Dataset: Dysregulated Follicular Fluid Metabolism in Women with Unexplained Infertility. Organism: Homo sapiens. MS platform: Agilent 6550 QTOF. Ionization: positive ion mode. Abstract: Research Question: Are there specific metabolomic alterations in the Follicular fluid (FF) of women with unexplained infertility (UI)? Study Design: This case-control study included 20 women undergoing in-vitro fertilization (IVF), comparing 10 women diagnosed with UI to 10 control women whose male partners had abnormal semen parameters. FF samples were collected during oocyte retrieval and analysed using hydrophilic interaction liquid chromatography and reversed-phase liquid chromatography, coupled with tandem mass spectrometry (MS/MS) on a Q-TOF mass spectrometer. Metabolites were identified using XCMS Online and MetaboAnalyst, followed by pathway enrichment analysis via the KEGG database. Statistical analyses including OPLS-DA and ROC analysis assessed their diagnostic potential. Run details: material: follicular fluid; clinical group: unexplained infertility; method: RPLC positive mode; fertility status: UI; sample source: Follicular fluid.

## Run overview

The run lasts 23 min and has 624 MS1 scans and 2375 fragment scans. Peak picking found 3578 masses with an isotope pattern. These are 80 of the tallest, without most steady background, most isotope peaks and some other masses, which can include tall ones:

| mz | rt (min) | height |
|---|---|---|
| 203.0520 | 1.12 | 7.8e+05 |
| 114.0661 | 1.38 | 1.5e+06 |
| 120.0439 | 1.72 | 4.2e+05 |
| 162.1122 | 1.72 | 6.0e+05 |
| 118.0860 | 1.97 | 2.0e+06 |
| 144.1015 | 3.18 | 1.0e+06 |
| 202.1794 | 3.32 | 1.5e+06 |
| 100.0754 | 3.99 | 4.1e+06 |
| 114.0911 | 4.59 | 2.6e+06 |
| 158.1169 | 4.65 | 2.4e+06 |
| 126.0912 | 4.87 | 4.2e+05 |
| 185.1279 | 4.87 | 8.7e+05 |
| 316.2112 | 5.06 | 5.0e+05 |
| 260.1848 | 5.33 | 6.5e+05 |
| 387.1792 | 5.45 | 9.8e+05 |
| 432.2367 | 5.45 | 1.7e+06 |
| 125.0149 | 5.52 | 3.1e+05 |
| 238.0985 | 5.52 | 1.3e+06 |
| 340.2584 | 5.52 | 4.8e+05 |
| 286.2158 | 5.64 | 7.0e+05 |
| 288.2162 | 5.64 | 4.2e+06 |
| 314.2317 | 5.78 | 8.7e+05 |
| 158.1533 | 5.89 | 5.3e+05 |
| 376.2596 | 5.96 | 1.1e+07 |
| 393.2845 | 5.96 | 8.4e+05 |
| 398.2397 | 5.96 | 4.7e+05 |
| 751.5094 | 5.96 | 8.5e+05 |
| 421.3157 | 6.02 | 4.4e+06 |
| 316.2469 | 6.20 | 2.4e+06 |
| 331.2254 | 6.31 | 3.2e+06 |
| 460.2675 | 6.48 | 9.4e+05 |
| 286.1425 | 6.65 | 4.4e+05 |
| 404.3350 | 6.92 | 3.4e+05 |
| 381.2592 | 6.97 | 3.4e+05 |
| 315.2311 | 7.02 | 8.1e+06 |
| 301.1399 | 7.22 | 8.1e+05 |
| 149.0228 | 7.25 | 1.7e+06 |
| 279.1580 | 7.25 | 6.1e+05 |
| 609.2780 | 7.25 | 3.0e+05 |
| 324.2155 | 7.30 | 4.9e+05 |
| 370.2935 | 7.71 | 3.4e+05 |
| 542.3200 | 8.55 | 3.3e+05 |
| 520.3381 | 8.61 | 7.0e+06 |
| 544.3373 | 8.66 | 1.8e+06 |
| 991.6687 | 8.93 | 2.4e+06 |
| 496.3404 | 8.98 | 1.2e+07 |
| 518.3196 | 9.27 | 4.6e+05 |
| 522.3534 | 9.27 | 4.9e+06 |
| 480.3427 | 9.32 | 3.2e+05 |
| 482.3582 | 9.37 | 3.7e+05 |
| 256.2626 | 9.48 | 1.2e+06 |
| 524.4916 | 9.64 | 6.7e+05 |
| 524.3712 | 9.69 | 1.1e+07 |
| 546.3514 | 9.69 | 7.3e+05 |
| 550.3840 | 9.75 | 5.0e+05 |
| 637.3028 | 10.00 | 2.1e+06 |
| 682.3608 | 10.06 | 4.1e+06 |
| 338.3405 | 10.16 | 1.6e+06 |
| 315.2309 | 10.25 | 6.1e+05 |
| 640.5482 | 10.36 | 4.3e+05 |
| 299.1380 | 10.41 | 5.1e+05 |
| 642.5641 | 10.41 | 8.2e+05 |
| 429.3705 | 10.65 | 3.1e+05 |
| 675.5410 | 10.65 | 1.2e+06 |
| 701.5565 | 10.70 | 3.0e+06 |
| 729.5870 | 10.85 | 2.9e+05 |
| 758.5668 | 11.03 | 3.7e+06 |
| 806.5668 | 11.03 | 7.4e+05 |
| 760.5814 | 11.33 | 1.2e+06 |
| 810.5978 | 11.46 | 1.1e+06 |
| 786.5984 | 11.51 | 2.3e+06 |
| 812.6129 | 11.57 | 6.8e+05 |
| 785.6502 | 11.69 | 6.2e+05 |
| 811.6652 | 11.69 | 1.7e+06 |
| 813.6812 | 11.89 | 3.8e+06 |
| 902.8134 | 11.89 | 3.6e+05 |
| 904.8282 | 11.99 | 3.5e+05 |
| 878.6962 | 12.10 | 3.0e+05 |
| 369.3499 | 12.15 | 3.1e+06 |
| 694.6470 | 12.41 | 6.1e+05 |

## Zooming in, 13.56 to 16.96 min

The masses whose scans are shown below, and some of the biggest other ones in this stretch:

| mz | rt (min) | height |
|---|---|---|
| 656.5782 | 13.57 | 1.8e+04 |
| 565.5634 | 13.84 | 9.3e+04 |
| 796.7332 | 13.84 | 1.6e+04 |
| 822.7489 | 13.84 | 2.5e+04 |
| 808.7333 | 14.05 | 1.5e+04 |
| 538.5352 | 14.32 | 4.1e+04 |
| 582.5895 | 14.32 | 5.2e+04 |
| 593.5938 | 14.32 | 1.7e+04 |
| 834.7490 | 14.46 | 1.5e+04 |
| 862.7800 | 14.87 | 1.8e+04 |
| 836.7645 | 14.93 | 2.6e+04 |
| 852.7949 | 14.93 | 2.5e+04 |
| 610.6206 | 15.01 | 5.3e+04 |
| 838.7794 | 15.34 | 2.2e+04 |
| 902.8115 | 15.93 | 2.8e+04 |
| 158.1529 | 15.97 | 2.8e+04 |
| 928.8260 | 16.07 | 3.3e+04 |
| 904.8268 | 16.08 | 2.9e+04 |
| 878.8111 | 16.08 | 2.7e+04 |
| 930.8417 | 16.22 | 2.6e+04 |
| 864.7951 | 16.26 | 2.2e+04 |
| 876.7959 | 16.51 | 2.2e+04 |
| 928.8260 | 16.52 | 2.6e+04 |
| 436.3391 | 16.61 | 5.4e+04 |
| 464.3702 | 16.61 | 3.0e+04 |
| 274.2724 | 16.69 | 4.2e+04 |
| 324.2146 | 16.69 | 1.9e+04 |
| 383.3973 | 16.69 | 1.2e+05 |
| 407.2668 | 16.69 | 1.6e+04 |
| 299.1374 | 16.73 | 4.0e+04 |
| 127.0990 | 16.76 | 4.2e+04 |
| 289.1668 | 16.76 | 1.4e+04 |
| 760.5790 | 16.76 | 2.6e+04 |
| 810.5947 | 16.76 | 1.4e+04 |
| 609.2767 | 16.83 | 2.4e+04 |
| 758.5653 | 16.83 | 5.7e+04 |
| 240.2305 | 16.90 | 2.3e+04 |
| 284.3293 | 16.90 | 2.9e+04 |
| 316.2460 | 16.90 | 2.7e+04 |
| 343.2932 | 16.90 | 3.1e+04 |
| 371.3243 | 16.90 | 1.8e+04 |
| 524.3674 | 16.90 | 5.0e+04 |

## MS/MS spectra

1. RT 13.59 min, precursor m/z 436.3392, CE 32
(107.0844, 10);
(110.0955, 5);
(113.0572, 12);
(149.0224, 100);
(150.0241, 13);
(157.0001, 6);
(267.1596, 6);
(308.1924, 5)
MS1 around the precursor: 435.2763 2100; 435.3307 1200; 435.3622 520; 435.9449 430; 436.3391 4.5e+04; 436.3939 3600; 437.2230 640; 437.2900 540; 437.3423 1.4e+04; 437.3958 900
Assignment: Tentative composition C26H46NO4+.
Peaks:
- m/z 107.0844 C8H11+
- m/z 110.0955 C7H12N+
- m/z 149.0224 C8H5O3+

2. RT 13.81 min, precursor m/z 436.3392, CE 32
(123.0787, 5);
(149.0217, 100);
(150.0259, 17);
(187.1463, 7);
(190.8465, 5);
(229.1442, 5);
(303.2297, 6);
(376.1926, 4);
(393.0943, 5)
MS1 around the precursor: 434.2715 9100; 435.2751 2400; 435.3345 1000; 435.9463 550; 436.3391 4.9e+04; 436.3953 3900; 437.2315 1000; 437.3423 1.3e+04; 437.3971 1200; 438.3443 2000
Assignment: Tentative composition C26H46NO4+.
Peaks:
- m/z 149.0217 C8H5O3+
- m/z 187.1463 C14H19+
- m/z 303.2297 C20H31O2+

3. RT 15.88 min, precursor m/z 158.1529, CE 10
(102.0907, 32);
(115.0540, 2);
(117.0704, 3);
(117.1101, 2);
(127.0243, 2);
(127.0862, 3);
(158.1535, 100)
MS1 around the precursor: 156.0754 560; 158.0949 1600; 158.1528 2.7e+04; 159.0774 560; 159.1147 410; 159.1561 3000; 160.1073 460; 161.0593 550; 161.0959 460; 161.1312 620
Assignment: C9H20NO+; most likely C9H19NO as [M+H]+. No structure assigned. This scan alone may not settle the call.
Peaks:
- m/z 102.0907 C5H12NO+
- m/z 158.1535 precursor

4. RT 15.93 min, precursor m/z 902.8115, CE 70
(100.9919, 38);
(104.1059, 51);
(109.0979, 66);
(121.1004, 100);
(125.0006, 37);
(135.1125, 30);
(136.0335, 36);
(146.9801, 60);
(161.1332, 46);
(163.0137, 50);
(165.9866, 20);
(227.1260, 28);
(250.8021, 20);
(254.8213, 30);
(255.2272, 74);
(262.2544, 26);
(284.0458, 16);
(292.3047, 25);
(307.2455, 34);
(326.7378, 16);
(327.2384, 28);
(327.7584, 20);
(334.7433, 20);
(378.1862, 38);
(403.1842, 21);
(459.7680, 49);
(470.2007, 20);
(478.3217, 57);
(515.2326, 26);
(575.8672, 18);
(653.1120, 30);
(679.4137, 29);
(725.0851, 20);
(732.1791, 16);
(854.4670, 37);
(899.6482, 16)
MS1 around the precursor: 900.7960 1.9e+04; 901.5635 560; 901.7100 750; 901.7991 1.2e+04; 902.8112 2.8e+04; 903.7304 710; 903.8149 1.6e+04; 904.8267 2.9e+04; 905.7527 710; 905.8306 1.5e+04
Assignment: Composition C57H108NO6+; not identified further. Much of the strong signal is not assigned to this ion.

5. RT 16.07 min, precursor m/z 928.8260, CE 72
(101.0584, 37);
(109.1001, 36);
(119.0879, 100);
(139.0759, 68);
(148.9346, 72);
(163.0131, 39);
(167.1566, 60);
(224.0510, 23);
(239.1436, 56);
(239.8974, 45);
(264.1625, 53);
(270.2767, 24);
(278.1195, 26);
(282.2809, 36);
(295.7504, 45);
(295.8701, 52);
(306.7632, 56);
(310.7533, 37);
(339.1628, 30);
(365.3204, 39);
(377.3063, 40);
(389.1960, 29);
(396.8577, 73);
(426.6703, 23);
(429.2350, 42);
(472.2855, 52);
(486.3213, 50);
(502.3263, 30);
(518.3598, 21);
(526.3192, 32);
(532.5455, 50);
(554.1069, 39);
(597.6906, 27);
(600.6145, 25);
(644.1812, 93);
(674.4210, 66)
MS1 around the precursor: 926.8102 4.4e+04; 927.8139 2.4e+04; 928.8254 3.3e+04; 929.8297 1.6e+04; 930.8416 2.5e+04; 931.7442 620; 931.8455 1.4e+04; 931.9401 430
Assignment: Tentative composition C59H110NO6+. Much of the strong signal is not assigned to this ion.

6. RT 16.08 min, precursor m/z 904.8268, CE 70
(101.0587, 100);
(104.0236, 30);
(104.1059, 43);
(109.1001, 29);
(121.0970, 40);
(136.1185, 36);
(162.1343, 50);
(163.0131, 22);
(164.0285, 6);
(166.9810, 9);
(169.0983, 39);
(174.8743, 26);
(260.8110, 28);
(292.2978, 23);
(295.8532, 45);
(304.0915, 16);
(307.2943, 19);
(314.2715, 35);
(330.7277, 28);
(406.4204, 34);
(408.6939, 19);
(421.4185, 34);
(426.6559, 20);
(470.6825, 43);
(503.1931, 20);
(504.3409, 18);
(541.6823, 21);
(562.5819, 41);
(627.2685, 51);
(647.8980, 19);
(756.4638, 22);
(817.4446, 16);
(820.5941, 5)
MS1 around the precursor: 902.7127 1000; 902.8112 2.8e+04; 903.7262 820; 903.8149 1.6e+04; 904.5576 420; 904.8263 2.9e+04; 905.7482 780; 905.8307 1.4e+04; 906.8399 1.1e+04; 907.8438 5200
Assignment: Tentative composition C57H110NO6+. Much of the strong signal is not assigned to this ion.

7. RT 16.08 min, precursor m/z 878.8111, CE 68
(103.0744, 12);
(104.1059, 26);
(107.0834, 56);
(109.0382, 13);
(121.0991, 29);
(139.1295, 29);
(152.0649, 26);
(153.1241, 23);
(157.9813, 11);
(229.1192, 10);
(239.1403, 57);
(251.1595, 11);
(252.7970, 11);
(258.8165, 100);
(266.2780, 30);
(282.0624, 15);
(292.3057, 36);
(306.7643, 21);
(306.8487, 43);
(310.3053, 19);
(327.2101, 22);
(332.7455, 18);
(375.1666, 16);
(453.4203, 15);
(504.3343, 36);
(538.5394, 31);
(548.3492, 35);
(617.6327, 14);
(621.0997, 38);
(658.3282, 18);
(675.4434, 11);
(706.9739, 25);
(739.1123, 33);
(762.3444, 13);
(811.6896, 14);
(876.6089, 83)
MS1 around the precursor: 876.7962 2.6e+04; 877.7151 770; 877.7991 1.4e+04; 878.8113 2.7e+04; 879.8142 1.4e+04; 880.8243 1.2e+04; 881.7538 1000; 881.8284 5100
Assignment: Tentative composition C55H108NO6+. Much of the strong signal is not assigned to this ion.

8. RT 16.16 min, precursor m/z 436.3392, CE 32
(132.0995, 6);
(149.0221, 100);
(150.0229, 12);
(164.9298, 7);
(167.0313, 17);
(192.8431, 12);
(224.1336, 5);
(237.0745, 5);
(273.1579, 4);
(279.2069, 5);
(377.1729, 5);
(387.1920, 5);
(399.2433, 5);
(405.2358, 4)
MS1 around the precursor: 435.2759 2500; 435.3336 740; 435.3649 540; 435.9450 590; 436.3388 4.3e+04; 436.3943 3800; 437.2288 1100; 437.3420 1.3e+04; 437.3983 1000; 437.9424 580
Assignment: Tentative composition C26H46NO4+. This scan alone may not settle the call.
Peaks:
- m/z 149.0221 C8H5O3+

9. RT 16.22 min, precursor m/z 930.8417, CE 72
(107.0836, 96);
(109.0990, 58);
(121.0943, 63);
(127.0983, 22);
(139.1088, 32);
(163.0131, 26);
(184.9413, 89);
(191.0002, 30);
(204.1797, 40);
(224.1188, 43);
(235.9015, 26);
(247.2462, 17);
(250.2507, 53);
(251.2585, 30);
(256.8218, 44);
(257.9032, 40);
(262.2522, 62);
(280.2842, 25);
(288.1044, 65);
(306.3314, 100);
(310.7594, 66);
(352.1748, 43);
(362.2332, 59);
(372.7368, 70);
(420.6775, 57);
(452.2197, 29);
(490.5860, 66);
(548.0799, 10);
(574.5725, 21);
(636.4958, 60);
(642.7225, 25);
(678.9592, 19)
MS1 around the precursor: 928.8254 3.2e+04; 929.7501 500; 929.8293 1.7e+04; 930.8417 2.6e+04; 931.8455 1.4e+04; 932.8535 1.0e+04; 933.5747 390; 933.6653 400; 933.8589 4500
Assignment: Tentative composition C59H112NO6+. Much of the strong signal is not assigned to this ion.

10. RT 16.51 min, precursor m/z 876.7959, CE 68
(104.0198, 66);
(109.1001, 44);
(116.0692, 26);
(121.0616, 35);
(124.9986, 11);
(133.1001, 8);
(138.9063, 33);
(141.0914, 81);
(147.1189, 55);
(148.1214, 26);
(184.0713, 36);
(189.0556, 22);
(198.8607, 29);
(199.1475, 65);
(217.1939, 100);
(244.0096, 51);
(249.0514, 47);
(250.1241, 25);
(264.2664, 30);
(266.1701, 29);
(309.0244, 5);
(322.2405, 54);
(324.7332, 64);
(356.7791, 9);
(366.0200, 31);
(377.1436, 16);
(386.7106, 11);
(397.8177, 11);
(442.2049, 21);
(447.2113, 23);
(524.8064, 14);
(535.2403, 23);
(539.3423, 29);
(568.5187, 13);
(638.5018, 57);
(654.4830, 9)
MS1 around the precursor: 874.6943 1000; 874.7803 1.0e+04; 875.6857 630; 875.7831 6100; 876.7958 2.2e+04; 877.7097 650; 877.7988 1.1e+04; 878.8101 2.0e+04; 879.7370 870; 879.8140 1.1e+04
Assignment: Fragments with one fitting formula: 133.1001 C10H13+, 116.0692 C5H10NO2+, 109.1001 C8H13+. Formula: undetermined. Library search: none.

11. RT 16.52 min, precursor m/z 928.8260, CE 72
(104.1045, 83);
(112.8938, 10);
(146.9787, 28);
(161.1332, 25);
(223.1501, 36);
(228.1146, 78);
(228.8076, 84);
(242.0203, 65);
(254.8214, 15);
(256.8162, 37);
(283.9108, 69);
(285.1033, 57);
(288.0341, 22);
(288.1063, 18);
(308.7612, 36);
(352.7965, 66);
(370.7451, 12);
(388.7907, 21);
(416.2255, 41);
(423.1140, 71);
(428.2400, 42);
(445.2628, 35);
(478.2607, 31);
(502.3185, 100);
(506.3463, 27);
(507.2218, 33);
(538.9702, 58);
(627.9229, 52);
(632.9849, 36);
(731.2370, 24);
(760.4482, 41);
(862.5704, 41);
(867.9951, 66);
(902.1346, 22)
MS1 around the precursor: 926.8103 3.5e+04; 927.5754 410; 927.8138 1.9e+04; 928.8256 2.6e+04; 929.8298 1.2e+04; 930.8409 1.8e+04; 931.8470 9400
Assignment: Tentative composition C59H110NO6+. Much of the strong signal is not assigned to this ion.

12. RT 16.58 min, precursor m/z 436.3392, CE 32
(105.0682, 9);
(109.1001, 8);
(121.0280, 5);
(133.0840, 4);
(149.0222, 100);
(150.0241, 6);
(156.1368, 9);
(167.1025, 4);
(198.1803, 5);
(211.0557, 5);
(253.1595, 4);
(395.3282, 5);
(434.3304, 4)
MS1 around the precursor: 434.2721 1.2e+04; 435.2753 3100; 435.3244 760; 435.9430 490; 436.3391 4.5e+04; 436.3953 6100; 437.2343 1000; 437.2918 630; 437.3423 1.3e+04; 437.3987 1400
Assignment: Composition C26H46NO4+; not identified further.
Peaks:
- m/z 109.1001 C8H13+
- m/z 121.0280 C7H5O2+
- m/z 149.0222 C8H5O3+
- m/z 156.1368 C9H18NO+

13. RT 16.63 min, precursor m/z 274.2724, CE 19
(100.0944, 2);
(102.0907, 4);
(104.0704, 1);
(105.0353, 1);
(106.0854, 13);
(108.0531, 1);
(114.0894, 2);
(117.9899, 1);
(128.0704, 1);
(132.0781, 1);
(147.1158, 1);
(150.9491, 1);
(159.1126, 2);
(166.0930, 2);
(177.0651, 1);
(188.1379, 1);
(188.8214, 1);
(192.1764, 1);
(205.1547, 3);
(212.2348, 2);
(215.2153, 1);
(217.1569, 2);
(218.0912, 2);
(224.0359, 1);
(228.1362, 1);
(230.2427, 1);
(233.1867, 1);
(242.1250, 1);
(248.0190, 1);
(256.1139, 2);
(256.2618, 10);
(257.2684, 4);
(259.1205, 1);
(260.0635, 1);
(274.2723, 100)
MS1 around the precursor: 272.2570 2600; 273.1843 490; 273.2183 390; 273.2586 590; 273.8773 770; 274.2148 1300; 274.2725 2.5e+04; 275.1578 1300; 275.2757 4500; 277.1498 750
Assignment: Composition C16H36NO2+; not identified further.
Ranked candidates:
- Palmitic acid, CCCCCCCCCCCCCCCC(=O)O as [M+NH4]+, p=25%
- Lauryldiethanolamine, CCCCCCCCCCCCN(CCO)CCO as [M+H]+, p=7%
- Methyl pentadecanoate, CCCCCCCCCCCCCCC(=O)OC as [M+NH4]+, p=4%
- other, p=64%
Peaks:
- m/z 102.0907 C5H12NO+
- m/z 104.0704 C4H10NO2+
- m/z 106.0854 C4H12NO2+
- m/z 256.2618 C16H34NO+
- m/z 274.2723 precursor

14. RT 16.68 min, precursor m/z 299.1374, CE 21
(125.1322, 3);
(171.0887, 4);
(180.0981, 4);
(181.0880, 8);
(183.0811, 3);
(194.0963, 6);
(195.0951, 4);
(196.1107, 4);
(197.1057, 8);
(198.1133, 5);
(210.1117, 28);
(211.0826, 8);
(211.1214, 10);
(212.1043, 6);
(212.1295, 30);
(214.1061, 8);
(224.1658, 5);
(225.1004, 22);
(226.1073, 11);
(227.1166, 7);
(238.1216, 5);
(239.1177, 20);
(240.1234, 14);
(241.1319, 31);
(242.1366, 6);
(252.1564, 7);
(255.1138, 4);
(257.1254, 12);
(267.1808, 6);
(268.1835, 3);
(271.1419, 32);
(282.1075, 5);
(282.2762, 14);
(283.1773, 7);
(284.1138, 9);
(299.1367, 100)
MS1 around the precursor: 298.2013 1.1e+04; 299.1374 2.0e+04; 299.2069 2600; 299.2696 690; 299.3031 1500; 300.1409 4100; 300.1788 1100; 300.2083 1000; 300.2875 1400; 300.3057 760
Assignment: Composition C17H19N2O3+; not identified further.
Peaks:
- m/z 181.0880 C13H11N+•
- m/z 196.1107 C14H14N+
- m/z 197.1057 C13H13N2+
- m/z 198.1133 C13H14N2+•
- m/z 210.1117 C11H16NO3+
- m/z 211.1214 C14H15N2+
- m/z 212.1295 C14H16N2+•
- m/z 225.1004 C14H13N2O+
- m/z 227.1166 C14H15N2O+
- m/z 238.1216 C16H16NO+
- m/z 240.1234 C15H16N2O+•
- m/z 241.1319 C15H17N2O+
- m/z 271.1419 C16H19N2O2+
- m/z 284.1138 C16H16N2O3+•
- m/z 299.1367 precursor

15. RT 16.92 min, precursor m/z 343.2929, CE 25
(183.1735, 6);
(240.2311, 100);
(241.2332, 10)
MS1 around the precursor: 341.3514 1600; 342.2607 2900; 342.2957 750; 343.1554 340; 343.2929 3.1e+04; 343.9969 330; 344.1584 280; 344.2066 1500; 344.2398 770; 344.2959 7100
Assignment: Composition C19H39N2O3+; not identified further.
Peaks:
- m/z 183.1735 C12H23O+
- m/z 240.2311 C15H30NO+

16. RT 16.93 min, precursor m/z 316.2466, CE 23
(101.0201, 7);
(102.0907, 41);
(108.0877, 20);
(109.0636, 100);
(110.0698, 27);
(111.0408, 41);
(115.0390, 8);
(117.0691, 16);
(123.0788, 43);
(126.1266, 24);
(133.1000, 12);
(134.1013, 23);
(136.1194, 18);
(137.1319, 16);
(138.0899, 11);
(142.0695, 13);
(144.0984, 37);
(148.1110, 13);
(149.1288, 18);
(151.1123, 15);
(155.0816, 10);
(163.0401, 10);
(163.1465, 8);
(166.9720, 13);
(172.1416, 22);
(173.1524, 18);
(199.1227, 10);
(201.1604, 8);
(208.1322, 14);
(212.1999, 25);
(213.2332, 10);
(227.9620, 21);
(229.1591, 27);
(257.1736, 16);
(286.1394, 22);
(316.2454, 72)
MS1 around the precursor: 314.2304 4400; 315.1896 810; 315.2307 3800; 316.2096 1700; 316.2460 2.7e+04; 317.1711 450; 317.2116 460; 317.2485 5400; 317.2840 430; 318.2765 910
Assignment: Tentative composition C17H34NO4+.

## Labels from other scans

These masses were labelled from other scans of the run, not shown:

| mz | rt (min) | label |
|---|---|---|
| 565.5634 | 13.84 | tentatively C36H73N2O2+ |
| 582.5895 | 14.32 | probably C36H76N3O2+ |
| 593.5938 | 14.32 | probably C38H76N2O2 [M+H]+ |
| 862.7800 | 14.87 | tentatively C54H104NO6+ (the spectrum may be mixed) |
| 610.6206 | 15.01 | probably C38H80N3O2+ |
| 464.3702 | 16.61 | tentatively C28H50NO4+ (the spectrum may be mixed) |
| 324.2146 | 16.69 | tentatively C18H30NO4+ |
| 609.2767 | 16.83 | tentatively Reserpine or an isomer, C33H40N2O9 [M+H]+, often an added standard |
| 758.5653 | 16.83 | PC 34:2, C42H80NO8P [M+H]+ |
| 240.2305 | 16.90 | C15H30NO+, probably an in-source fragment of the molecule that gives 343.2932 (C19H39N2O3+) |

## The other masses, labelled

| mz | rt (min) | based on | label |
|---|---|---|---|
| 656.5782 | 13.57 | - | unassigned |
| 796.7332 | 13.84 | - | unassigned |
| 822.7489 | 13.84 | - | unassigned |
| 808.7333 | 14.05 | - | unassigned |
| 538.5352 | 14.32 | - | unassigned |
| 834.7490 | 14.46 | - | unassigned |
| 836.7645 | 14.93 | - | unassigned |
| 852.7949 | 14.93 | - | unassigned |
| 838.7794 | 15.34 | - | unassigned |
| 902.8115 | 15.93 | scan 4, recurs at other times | probably C57H108NO6+ (the spectrum may be mixed) (perhaps background, or a peak's tail) |
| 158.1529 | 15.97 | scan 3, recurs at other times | probably C9H19NO [M+H]+ (perhaps background, or a peak's tail) |
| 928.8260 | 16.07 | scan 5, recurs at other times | tentatively C59H110NO6+ (the spectrum may be mixed) (perhaps background, or a peak's tail) |
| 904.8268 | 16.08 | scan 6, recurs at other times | tentatively C57H110NO6+ (the spectrum may be mixed) (perhaps background, or a peak's tail) |
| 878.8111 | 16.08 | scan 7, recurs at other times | tentatively C55H108NO6+ (the spectrum may be mixed) (perhaps background, or a peak's tail) |
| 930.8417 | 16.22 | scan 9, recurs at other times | tentatively C59H112NO6+ (the spectrum may be mixed) (perhaps background, or a peak's tail) |
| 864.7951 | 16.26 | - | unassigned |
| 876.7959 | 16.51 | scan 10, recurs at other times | unassigned (perhaps background, or a peak's tail) |
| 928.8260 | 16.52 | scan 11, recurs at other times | tentatively C59H110NO6+ (the spectrum may be mixed) (perhaps background, or a peak's tail) |
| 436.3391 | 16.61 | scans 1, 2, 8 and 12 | tentatively C26H46NO4+ |
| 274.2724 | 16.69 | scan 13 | C16H36NO2+ |
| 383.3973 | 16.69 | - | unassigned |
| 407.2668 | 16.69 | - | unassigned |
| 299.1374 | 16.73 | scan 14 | C17H19N2O3+ |
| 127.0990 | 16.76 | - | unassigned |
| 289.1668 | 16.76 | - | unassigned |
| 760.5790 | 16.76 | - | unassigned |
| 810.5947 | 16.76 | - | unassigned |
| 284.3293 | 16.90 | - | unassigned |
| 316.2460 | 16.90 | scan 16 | tentatively C17H34NO4+ |
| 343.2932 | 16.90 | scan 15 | C19H39N2O3+ |
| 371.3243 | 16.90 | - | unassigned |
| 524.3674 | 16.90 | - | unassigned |